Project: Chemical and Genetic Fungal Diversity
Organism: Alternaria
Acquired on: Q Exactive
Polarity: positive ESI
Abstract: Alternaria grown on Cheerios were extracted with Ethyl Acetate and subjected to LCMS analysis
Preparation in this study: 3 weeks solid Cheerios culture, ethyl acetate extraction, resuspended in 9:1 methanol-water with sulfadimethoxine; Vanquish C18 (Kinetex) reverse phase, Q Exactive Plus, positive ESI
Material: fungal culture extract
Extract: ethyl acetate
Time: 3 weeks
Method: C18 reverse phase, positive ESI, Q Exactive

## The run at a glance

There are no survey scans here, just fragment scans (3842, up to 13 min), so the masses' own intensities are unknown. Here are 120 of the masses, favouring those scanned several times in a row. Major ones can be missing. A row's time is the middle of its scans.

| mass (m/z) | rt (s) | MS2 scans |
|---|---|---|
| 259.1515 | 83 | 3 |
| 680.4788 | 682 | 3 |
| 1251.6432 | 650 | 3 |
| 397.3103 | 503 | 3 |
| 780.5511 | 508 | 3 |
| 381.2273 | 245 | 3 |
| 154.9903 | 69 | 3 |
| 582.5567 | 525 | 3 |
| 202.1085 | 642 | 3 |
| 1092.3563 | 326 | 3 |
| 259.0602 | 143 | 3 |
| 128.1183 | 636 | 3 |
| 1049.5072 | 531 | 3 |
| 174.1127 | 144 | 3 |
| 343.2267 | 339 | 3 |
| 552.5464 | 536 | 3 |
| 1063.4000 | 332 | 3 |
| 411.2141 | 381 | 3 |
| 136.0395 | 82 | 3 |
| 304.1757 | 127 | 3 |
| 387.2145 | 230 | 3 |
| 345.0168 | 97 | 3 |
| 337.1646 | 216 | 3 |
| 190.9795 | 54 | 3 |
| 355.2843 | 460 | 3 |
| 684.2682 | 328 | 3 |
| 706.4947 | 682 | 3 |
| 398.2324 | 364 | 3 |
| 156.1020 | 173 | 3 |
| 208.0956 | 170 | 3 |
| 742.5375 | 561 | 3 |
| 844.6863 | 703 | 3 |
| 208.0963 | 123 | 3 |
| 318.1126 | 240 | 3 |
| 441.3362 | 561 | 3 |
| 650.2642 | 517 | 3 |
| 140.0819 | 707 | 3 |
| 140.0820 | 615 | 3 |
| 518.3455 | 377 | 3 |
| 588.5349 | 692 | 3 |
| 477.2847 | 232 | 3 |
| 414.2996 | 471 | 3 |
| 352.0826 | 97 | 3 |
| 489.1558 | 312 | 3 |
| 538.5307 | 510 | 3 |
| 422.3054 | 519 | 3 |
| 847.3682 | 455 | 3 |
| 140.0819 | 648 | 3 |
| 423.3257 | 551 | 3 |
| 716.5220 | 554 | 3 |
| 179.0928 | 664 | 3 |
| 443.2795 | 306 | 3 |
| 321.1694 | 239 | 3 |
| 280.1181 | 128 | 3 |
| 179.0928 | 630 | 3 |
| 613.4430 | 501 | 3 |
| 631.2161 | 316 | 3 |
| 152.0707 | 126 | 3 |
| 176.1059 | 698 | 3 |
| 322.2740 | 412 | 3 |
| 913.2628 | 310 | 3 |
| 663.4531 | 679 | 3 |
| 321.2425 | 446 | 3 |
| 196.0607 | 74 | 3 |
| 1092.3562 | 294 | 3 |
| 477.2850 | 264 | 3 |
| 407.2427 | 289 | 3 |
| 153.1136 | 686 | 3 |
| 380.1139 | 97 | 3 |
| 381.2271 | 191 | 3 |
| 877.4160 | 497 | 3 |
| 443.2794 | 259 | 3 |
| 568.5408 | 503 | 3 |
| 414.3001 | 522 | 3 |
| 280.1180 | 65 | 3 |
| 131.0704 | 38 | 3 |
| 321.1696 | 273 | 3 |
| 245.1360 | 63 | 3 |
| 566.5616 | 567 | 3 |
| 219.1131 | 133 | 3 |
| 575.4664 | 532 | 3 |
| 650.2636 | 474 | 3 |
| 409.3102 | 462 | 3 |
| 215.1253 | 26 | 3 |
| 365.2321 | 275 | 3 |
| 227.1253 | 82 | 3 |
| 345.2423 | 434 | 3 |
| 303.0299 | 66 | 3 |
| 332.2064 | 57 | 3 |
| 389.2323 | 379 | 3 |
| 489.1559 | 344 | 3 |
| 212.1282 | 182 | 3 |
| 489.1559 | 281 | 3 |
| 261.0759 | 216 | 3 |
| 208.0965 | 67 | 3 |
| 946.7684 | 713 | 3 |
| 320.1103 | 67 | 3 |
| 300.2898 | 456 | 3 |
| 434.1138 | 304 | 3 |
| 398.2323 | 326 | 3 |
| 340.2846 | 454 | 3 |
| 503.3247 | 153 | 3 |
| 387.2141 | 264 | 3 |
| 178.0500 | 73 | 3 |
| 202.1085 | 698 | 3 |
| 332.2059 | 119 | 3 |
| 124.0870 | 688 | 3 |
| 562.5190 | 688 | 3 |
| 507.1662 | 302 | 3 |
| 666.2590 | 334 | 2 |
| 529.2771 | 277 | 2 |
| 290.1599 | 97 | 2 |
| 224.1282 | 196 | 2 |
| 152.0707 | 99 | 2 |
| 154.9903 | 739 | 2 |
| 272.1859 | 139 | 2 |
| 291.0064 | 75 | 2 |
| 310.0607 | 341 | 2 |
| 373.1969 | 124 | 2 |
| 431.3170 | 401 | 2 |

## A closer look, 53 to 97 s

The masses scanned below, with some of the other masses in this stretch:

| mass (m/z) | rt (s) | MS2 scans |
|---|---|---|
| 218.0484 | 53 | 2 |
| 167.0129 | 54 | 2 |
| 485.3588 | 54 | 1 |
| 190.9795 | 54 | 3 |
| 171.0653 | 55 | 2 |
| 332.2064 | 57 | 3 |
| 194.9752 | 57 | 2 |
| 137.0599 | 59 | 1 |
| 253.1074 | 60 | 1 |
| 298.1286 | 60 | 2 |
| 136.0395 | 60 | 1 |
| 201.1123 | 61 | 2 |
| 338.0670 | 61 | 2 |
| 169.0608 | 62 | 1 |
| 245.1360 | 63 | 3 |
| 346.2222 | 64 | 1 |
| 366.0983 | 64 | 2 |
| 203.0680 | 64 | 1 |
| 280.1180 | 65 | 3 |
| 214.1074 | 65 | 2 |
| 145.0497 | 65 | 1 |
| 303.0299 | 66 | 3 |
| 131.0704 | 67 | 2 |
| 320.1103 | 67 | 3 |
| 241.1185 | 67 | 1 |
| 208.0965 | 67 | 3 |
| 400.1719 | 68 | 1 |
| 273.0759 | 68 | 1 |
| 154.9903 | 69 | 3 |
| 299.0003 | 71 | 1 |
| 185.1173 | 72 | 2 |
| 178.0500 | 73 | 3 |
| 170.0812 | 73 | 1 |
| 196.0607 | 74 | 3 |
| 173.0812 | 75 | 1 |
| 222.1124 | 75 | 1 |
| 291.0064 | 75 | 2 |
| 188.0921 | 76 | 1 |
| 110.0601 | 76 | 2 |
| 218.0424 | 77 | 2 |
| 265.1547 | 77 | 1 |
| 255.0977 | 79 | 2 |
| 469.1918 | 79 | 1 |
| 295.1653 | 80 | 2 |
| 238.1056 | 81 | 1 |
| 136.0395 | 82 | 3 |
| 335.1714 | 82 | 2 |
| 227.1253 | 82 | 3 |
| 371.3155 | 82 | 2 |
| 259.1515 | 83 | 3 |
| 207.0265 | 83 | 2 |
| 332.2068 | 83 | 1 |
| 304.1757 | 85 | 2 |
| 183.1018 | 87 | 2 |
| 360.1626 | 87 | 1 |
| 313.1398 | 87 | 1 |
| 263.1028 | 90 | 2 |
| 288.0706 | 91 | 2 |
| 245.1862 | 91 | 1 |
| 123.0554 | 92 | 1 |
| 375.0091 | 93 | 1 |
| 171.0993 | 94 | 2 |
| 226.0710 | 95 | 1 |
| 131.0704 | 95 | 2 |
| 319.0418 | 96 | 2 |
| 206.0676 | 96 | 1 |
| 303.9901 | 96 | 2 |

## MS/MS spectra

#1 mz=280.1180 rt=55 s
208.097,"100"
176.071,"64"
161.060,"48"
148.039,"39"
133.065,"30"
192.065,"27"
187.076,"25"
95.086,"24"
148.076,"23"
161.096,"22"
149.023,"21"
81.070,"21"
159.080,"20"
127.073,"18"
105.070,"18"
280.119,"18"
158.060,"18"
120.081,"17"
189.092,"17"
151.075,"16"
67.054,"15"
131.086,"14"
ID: The ion is C14H18NO5+. Confidence 0.99.
Ranked candidates: C=C1C(O)C2(C(=O)N1OC)C(=CCC)C=CC(=O)C2O as [M+H]+ 0.32 | CCC=C1C=CC(=O)C(O)C12C(=O)N(OC)C1(C)OC21 as [M+H]+ 0.08 | CC=CC1C=CC(=O)C(O)C12C(=O)N(OC)C(C)(O)C2O as [M+H-H2O]+ 0.04 | other 0.56
Peaks: 280.119: C14H18NO5+ (precursor) | 208.097: C11H14NO3+ | 192.065: C10H10NO3+ | 189.092: C12H13O2+ | 187.076: C12H11O2+ | 176.071: C10H10NO2+ | 161.096: C11H13O+ | 161.060: C10H9O2+ | 159.080: C11H11O+ | 158.060: C10H8NO+ | 151.075: C9H11O2+ | 149.023: C8H5O3+ | 148.076: C9H10NO+ | 148.039: C8H6NO2+ | 133.065: C9H9O+ | 131.086: C10H11+ | 120.081: C8H10N+ | 105.070: C8H9+ | 95.086: C7H11+ | 81.070: C6H9+ | 67.054: C5H7+

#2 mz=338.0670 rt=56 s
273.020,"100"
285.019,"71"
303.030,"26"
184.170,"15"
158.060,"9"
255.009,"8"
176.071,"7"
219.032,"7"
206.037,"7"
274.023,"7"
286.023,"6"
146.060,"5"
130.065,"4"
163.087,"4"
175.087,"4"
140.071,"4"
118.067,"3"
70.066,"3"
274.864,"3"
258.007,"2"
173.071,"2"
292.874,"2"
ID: C12H18Cl2N3O4+; most likely C12H14Cl2N2O4 as [M+NH4]+. No structure assigned. Confidence 0.86. Likely class: Benzene and substituted derivatives.
Ranked candidates for C12H14Cl2N2O4 [M+NH4]+: NC(=O)c1ccc(C(O)C(CO)NC(=O)C(Cl)Cl)cc1 0.18 | O=CNc1ccc(C(O)C(CO)NC(=O)C(Cl)Cl)cc1 (in silico) 0.12 | other 0.70
Peaks: 303.030: C12H13Cl2N2O3+ | 285.019: C12H11Cl2N2O2+ | 273.020: C11H11Cl2N2O2+ | 255.009: C11H9Cl2N2O+ | 219.032: C11H8ClN2O+ | 206.037: C11H9ClNO+ | 176.071: C10H10NO2+ | 175.087: C10H11N2O+ | 163.087: C9H11N2O+ | 158.060: C10H8NO+ | 146.060: C9H8NO+ | 130.065: C9H8N+

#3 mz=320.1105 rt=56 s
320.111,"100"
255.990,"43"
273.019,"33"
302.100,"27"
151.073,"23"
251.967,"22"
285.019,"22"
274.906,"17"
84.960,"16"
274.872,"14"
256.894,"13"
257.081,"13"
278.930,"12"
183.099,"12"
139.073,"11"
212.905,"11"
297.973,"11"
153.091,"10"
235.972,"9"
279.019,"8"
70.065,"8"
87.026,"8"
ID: Ion formula probably C14H19NNaO6+. This scan alone may not settle the call. Some main peaks are unassigned, so the spectrum may be mixed.

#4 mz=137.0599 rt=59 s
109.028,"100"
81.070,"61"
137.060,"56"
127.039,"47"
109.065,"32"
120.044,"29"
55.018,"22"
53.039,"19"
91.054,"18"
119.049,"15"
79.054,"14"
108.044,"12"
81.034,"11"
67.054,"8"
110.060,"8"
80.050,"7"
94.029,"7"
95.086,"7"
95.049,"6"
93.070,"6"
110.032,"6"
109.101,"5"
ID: The ion is C8H9O2+. Confidence 1.00.
Peaks: 137.060: C8H9O2+ (precursor) | 119.049: C8H7O+ | 109.065: C7H9O+ | 109.028: C6H5O2+ | 95.049: C6H7O+ | 93.070: C7H9+ | 91.054: C7H7+ | 81.070: C6H9+ | 81.034: C5H5O+ | 79.054: C6H7+ | 67.054: C5H7+ | 55.018: C3H3O+ | 53.039: C4H5+

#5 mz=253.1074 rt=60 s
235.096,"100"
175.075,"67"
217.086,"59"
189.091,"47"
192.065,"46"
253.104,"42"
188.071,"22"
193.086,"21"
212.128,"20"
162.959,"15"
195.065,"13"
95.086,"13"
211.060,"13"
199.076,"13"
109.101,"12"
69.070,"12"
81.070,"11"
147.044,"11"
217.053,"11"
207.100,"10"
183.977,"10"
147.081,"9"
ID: C13H17O5+; most likely C13H16O5 as [M+H]+. No structure assigned. Confidence 0.91.
Peaks: 253.104: C13H17O5+ (precursor) | 235.096: C13H15O4+ | 217.086: C13H13O3+ | 211.060: C10H11O5+ | 199.076: C13H11O2+ | 195.065: C10H11O4+ | 193.086: C11H13O3+ | 189.091: C12H13O2+ | 175.075: C11H11O2+ | 147.081: C10H11O+ | 147.044: C9H7O2+ | 109.101: C8H13+ | 95.086: C7H11+ | 81.070: C6H9+ | 69.070: C5H9+

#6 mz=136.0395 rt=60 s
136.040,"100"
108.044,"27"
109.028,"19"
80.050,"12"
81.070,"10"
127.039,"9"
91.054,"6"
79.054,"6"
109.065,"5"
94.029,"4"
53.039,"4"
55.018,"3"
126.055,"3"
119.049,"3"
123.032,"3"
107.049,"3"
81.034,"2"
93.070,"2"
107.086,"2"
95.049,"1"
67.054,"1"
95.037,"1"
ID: The ion is C7H6NO2+. May be an in-source fragment. Confidence 0.98.
Peaks: 136.040: C7H6NO2+ (precursor) | 123.032: C6H5NO2+• | 109.028: C6H5O2+ | 108.044: C6H6NO+ | 94.029: C5H4NO+ | 81.034: C5H5O+ | 80.050: C5H6N+ | 55.018: C3H3O+ | 53.039: C4H5+

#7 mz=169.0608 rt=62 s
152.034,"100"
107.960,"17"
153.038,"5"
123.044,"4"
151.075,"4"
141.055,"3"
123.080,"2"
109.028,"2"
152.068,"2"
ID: C7H9N2O3+; most likely C7H8N2O3 as [M+H]+. No structure assigned. Confidence 0.70.
Peaks: 152.034: C7H6NO3+

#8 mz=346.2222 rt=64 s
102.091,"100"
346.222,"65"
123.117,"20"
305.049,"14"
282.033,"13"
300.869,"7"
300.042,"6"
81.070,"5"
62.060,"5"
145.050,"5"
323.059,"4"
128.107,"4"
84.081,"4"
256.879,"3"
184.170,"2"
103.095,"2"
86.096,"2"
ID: C17H32NO6+; most likely C17H31NO6 as [M+H]+. No structure assigned. Confidence 0.96.
Ranked candidates for C17H31NO6 [M+H]+: CC1(C)CC(OC(=O)CCC(=O)OCCO)CC(C)(C)N1CCO (in silico) 0.16 | CC1(C)CC(OCCOC(=O)CCC(=O)O)CC(C)(C)N1CCO (in silico) 0.05 | other 0.79
Peaks: 346.222: C17H32NO6+ (precursor) | 145.050: C6H9O4+ | 123.117: C9H15+ | 102.091: C5H12NO+ | 81.070: C6H9+ | 62.060: C2H8NO+

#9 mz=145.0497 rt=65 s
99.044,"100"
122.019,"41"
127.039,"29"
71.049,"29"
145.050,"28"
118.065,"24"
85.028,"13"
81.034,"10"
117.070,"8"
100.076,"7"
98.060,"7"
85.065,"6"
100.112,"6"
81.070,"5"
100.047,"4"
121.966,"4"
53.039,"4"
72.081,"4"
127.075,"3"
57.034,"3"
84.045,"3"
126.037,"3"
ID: The ion is C6H9O4+. Confidence 1.00.
Peaks: 145.050: C6H9O4+ (precursor) | 127.039: C6H7O3+ | 99.044: C5H7O2+ | 85.028: C4H5O2+ | 81.034: C5H5O+ | 71.049: C4H7O+

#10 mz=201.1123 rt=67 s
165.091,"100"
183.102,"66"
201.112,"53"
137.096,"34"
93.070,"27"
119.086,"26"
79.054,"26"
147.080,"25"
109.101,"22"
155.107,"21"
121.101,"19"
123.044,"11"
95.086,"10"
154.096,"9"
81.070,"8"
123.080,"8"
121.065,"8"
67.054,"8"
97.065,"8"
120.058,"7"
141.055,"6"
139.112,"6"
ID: The ion is C10H17O4+. Confidence 1.00.
Peaks: 201.112: C10H17O4+ (precursor) | 183.102: C10H15O3+ | 165.091: C10H13O2+ | 155.107: C9H15O2+ | 147.080: C10H11O+ | 141.055: C7H9O3+ | 139.112: C9H15O+ | 137.096: C9H13O+ | 123.080: C8H11O+ | 123.044: C7H7O2+ | 121.101: C9H13+ | 121.065: C8H9O+ | 119.086: C9H11+ | 109.101: C8H13+ | 97.065: C6H9O+ | 95.086: C7H11+ | 93.070: C7H9+ | 81.070: C6H9+ | 79.054: C6H7+ | 67.054: C5H7+

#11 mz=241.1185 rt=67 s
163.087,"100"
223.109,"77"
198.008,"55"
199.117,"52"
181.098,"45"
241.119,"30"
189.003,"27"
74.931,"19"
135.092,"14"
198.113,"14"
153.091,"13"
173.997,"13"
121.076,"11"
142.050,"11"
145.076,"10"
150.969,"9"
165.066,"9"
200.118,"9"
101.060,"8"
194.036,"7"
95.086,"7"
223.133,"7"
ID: C11H17N2O4+; most likely C11H16N2O4 as [M+H]+. No structure assigned. Confidence 0.95.
Peaks: 241.119: C11H17N2O4+ (precursor) | 223.109: C11H15N2O3+ | 198.113: C10H16NO3+ | 181.098: C9H13N2O2+ | 165.066: C8H9N2O2+ | 163.087: C9H11N2O+ | 153.091: C9H13O2+ | 145.076: C9H9N2+ | 142.050: C6H8NO3+ | 135.092: C8H11N2+ | 121.076: C7H9N2+ | 101.060: C5H9O2+ | 95.086: C7H11+

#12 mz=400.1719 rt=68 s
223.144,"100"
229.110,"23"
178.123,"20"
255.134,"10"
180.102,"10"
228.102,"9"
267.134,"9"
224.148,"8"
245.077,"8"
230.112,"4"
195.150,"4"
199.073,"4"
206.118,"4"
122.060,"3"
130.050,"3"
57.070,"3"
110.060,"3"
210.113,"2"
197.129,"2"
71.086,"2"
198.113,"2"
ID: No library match. Candidate ion formulas, none certain: C17H26N3O8+ 0.31.

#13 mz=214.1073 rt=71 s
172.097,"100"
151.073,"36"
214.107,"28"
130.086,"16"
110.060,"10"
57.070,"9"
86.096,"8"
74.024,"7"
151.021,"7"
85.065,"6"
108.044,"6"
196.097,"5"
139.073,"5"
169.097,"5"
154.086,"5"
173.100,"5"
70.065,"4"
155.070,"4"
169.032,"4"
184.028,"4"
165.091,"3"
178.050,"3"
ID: The ion is C10H16NO4+. Confidence 1.00.
Peaks: 214.107: C10H16NO4+ (precursor) | 196.097: C10H14NO3+ | 172.097: C8H14NO3+ | 154.086: C8H12NO2+ | 130.086: C6H12NO2+ | 110.060: C6H8NO+ | 108.044: C6H6NO+ | 86.096: C5H12N+ | 85.065: C5H9O+ | 74.024: C2H4NO2+ | 70.065: C4H8N+ | 57.070: C4H9+

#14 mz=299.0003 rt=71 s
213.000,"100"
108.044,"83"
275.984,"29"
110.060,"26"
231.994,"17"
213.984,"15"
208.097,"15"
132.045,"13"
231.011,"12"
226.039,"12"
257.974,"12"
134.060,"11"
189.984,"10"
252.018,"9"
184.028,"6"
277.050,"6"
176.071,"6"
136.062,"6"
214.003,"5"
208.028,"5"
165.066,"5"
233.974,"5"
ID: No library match. Candidate ion formulas, none certain: C7H11N2O7S2+ 0.17. Precursor loses C3H2O3 to 213.000.

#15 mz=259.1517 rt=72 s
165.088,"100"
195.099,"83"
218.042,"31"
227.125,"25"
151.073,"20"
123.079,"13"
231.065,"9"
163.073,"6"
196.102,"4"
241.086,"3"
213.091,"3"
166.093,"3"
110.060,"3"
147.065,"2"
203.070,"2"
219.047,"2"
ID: C9H19N6O3+; most likely C9H18N6O3 as [M+H]+. No structure assigned. Confidence 0.94.
Ranked candidates for C9H18N6O3 [M+H]+: COCNc1nc(NCOC)nc(NCOC)n1 0.45 | COCNc1nc(N)nc(N(COC)COC)n1 0.24 | other 0.31
Peaks: 227.125: C8H15N6O2+ | 195.099: C7H11N6O+ | 165.088: C6H9N6+ | 163.073: C6H7N6+ | 123.079: C6H9N3+•

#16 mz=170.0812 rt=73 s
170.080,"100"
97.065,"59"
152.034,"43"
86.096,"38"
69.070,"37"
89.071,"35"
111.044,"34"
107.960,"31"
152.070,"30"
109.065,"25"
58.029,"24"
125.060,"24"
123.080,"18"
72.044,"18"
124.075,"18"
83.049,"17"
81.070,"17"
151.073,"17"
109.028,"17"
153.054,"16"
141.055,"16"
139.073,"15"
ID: The ion is C8H12NO3+. Confidence 1.00.
Peaks: 170.080: C8H12NO3+ (precursor) | 153.054: C8H9O3+ | 152.070: C8H10NO2+ | 141.055: C7H9O3+ | 125.060: C7H9O2+ | 124.075: C7H10NO+ | 111.044: C6H7O2+ | 109.065: C7H9O+ | 109.028: C6H5O2+ | 97.065: C6H9O+ | 86.096: C5H12N+ | 83.049: C5H7O+ | 81.070: C6H9+ | 72.044: C3H6NO+ | 69.070: C5H9+ | 58.029: C2H4NO+

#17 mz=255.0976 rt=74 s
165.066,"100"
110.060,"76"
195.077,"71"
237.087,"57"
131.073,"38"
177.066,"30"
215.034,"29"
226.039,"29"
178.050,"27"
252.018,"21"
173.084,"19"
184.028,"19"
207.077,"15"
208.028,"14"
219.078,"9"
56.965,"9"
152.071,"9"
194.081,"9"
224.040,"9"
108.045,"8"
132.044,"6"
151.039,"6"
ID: The ion is C11H15N2O5+. Confidence 1.00. Likely class: Benzene and substituted derivatives.
Peaks: 237.087: C11H13N2O4+ | 207.077: C10H11N2O3+ | 195.077: C9H11N2O3+ | 194.081: C10H12NO3+ | 178.050: C9H8NO3+ | 177.066: C9H9N2O2+ | 165.066: C8H9N2O2+ | 152.071: C8H10NO2+ | 151.039: C8H7O3+ | 132.044: C8H6NO+ | 131.073: C9H9N+• | 110.060: C6H8NO+ | 108.045: C6H6NO+

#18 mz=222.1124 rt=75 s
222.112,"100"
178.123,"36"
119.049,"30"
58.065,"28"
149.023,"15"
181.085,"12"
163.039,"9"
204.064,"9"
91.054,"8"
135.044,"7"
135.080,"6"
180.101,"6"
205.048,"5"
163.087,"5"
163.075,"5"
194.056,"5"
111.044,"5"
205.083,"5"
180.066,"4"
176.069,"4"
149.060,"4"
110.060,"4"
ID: The ion is C12H16NO3+. Confidence 0.99.
Peaks: 222.112: C12H16NO3+ (precursor) | 181.085: C10H13O3+ | 180.101: C10H14NO2+ | 180.066: C9H10NO3+ | 178.123: C11H16NO+ | 163.075: C10H11O2+ | 163.039: C9H7O3+ | 149.060: C9H9O2+ | 149.023: C8H5O3+ | 135.080: C9H11O+ | 135.044: C8H7O2+ | 119.049: C8H7O+ | 111.044: C6H7O2+ | 110.060: C6H8NO+ | 91.054: C7H7+ | 58.065: C3H8N+

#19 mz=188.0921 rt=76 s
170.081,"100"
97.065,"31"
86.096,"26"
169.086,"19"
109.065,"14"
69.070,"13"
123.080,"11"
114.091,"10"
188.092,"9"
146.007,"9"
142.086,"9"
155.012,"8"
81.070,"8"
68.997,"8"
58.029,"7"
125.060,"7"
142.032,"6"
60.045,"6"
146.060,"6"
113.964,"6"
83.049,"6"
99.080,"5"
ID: The ion is C8H14NO4+. Confidence 0.97.
Peaks: 188.092: C8H14NO4+ (precursor) | 170.081: C8H12NO3+ | 142.086: C7H12NO2+ | 125.060: C7H9O2+ | 114.091: C6H12NO+ | 109.065: C7H9O+ | 99.080: C6H11O+ | 97.065: C6H9O+ | 86.096: C5H12N+ | 83.049: C5H7O+ | 81.070: C6H9+ | 69.070: C5H9+ | 68.997: C3HO2+ | 60.045: C2H6NO+ | 58.029: C2H4NO+

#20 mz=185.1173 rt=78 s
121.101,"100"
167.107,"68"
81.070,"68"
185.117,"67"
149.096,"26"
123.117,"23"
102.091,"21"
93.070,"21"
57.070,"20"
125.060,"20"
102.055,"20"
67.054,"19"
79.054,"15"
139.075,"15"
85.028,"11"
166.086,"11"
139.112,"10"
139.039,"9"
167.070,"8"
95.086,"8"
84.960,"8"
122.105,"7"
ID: C10H17O3+; most likely C10H16O3 as [M+H]+. No structure assigned. Confidence 0.92.
Peaks: 185.117: C10H17O3+ (precursor) | 167.107: C10H15O2+ | 149.096: C10H13O+ | 139.112: C9H15O+ | 139.075: C8H11O2+ | 125.060: C7H9O2+ | 123.117: C9H15+ | 121.101: C9H13+ | 95.086: C7H11+ | 93.070: C7H9+ | 85.028: C4H5O2+ | 81.070: C6H9+ | 79.054: C6H7+ | 67.054: C5H7+ | 57.070: C4H9+

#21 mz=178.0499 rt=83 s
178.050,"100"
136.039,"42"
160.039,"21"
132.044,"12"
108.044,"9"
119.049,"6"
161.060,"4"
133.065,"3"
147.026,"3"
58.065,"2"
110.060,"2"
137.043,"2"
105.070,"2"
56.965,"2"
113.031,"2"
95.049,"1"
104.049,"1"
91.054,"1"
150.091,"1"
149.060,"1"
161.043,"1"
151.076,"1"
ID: The ion is C9H8NO3+. Confidence 1.00.
Peaks: 178.050: C9H8NO3+ (precursor) | 160.039: C9H6NO2+ | 136.039: C7H6NO2+ | 132.044: C8H6NO+ | 119.049: C8H7O+ | 108.044: C6H6NO+

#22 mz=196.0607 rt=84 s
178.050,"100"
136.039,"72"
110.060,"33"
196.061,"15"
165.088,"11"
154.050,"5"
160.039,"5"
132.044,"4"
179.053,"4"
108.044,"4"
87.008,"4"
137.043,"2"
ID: The ion is C9H10NO4+. Confidence 1.00.
Peaks: 196.061: C9H10NO4+ (precursor) | 178.050: C9H8NO3+ | 160.039: C9H6NO2+ | 154.050: C7H8NO3+ | 136.039: C7H6NO2+ | 132.044: C8H6NO+ | 110.060: C6H8NO+ | 108.044: C6H6NO+

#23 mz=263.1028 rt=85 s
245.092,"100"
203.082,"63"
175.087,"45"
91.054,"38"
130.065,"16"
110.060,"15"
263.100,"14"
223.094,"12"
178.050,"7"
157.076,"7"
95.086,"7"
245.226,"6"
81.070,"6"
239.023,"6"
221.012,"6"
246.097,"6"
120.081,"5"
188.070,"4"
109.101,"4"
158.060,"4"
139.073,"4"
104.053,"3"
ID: C13H15N2O4+; most likely C13H14N2O4 as [M+H]+. No structure assigned. Confidence 0.97. Likely class: Carboxylic acids and derivatives.
Ranked candidates for C13H14N2O4 [M+H]+: O=C(O)CC1NC(=O)C(Cc2ccccc2)NC1=O 0.46 | other 0.54
Peaks: 263.100: C13H15N2O4+ (precursor) | 245.092: C13H13N2O3+ | 203.082: C11H11N2O2+ | 188.070: C11H10NO2+ | 178.050: C9H8NO3+ | 175.087: C10H11N2O+ | 157.076: C10H9N2+ | 130.065: C9H8N+ | 120.081: C8H10N+ | 110.060: C6H8NO+ | 95.086: C7H11+ | 91.054: C7H7+ | 81.070: C6H9+

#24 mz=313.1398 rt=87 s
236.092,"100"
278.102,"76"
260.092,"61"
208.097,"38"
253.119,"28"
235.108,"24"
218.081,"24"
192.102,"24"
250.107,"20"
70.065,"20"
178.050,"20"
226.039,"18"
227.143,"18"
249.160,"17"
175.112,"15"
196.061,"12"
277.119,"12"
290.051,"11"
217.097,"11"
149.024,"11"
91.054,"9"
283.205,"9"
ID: C14H21N2O6+; most likely C14H20N2O6 as [M+H]+. No structure assigned. Confidence 0.80.
Peaks: 278.102: C14H16NO5+ | 277.119: C14H17N2O4+ | 260.092: C14H14NO4+ | 253.119: C12H17N2O4+ | 250.107: C13H16NO4+ | 236.092: C12H14NO4+ | 235.108: C12H15N2O3+ | 218.081: C12H12NO3+ | 217.097: C12H13N2O2+ | 208.097: C11H14NO3+ | 196.061: C9H10NO4+ | 192.102: C11H14NO2+ | 178.050: C9H8NO3+ | 175.112: C12H15O+ | 149.024: C8H5O3+ | 91.054: C7H7+ | 70.065: C4H8N+

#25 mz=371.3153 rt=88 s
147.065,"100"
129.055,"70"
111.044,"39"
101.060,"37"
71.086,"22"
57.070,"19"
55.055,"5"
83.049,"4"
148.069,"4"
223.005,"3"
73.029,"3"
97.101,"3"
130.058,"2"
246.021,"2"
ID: Putatively Di(2-ethylhexyl) adipate (C22H42O4, [M+H]+): CCCCC(CC)COC(=O)CCCCC(=O)OCC(CC)CCCC. Class: Lipids and lipid-like molecules > Fatty Acyls.
Peaks: 147.065: C6H11O4+ | 129.055: C6H9O3+ | 111.044: C6H7O2+ | 101.060: C5H9O2+ | 71.086: C5H11+ | 57.070: C4H9+ (piece *CCCC) | 55.055: C4H7+

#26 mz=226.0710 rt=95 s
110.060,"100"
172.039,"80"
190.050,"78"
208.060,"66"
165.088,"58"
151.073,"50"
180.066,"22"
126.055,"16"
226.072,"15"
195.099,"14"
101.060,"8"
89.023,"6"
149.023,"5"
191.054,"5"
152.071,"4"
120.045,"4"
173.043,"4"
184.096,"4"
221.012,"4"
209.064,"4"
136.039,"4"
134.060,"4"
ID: C10H12NO5+; most likely C10H11NO5 as [M+H]+. No structure assigned. Confidence 0.99.
Ranked candidates for C10H11NO5 [M+H]+: O=C(O)CC(O)C(=O)Nc1ccccc1O (in silico) 0.07 | O=C(CC(O)C(=O)O)Nc1ccccc1O (in silico) 0.03 | other 0.90
Peaks: 226.072: C10H12NO5+ (precursor) | 208.060: C10H10NO4+ | 190.050: C10H8NO3+ | 180.066: C9H10NO3+ | 172.039: C10H6NO2+ | 152.071: C8H10NO2+ | 149.023: C8H5O3+ | 126.055: C6H8NO2+ | 120.045: C7H6NO+ | 110.060: C6H8NO+ | 101.060: C5H9O2+ | 89.023: C3H5O3+

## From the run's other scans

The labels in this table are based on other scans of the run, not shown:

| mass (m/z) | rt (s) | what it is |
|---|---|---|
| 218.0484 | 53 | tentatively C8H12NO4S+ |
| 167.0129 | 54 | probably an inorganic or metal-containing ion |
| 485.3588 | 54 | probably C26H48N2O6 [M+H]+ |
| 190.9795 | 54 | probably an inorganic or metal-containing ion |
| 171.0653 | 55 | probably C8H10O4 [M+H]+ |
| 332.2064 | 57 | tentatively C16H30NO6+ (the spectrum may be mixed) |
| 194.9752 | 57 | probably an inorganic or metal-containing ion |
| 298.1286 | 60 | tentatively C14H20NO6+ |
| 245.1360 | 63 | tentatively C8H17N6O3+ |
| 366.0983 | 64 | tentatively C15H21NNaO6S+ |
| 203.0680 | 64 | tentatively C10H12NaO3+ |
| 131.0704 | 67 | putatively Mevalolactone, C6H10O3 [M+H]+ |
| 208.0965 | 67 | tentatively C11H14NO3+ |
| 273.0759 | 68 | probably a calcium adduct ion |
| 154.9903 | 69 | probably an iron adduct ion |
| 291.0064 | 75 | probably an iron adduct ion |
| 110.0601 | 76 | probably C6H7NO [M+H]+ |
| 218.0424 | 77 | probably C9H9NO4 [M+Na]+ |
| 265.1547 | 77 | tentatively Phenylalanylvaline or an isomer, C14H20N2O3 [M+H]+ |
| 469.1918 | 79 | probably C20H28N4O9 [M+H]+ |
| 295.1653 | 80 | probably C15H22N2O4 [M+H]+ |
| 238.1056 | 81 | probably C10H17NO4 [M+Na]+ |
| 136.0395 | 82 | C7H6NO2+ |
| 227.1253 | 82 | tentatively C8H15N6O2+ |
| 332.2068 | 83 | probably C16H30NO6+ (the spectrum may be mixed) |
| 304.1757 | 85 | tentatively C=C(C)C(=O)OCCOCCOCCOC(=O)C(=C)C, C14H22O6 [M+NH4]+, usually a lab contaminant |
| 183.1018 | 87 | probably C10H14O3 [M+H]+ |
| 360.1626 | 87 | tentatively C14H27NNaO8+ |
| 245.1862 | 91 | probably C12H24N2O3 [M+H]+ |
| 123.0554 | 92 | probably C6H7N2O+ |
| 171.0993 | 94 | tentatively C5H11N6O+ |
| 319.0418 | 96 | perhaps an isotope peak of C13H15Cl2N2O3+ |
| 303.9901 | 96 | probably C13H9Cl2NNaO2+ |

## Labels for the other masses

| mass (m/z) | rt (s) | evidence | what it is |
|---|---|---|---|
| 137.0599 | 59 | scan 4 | C8H9O2+ |
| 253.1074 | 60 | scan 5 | probably C13H16O5 [M+H]+ |
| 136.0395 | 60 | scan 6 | C7H6NO2+ |
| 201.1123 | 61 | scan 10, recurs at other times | C10H17O4+ (perhaps background, or a peak's tail) |
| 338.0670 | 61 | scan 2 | probably C12H14Cl2N2O4 [M+NH4]+ |
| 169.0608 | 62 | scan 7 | probably C7H8N2O3 [M+H]+ |
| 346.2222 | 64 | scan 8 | probably C17H31NO6 [M+H]+ |
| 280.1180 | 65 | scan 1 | C14H18NO5+ |
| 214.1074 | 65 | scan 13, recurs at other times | C10H16NO4+ (perhaps background, or a peak's tail) |
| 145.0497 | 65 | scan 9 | C6H9O4+ |
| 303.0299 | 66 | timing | probably [M+H-H2O]+ of the molecule that gives 338.0670 (C12H14Cl2N2O4) |
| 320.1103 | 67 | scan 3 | tentatively C14H19NNaO6+ (the spectrum may be mixed) |
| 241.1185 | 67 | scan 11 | probably C11H16N2O4 [M+H]+ |
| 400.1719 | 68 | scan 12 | not assigned |
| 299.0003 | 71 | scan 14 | not assigned |
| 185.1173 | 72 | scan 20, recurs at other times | probably C10H16O3 [M+H]+ (perhaps background, or a peak's tail) |
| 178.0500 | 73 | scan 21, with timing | probably [M+H-H2O]+ of the molecule that gives 218.0424 (C9H9NO4) |
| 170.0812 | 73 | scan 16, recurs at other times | C8H12NO3+ (perhaps background, or a peak's tail) |
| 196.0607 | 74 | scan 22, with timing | probably [M+H]+ of the molecule that gives 218.0424 (C9H9NO4) |
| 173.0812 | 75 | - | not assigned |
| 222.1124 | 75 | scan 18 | C12H16NO3+ |
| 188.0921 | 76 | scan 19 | C8H14NO4+ |
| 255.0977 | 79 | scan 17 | C11H15N2O5+ |
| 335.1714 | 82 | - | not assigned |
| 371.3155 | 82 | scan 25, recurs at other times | putatively Di(2-ethylhexyl) adipate, C22H42O4 [M+H]+, usually a lab contaminant (perhaps background, or a peak's tail) |
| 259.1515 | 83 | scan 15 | probably C9H18N6O3 [M+H]+ |
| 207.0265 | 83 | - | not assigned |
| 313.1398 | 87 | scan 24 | probably C14H20N2O6 [M+H]+ |
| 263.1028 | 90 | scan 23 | probably C13H14N2O4 [M+H]+ |
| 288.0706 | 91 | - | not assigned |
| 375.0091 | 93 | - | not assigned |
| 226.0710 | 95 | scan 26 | probably C10H11NO5 [M+H]+ |
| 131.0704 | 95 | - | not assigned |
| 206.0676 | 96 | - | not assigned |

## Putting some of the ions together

- At 61 s, 2 masses probably come from one molecule, C12H14Cl2N2O4: 338.0670 [M+NH4]+ and 303.0299 [M+H-H2O]+.
- At 77 s, 3 masses probably come from one molecule, C9H9NO4: 218.0424 [M+Na]+, 196.0607 [M+H]+ and 178.0500 [M+H-H2O]+.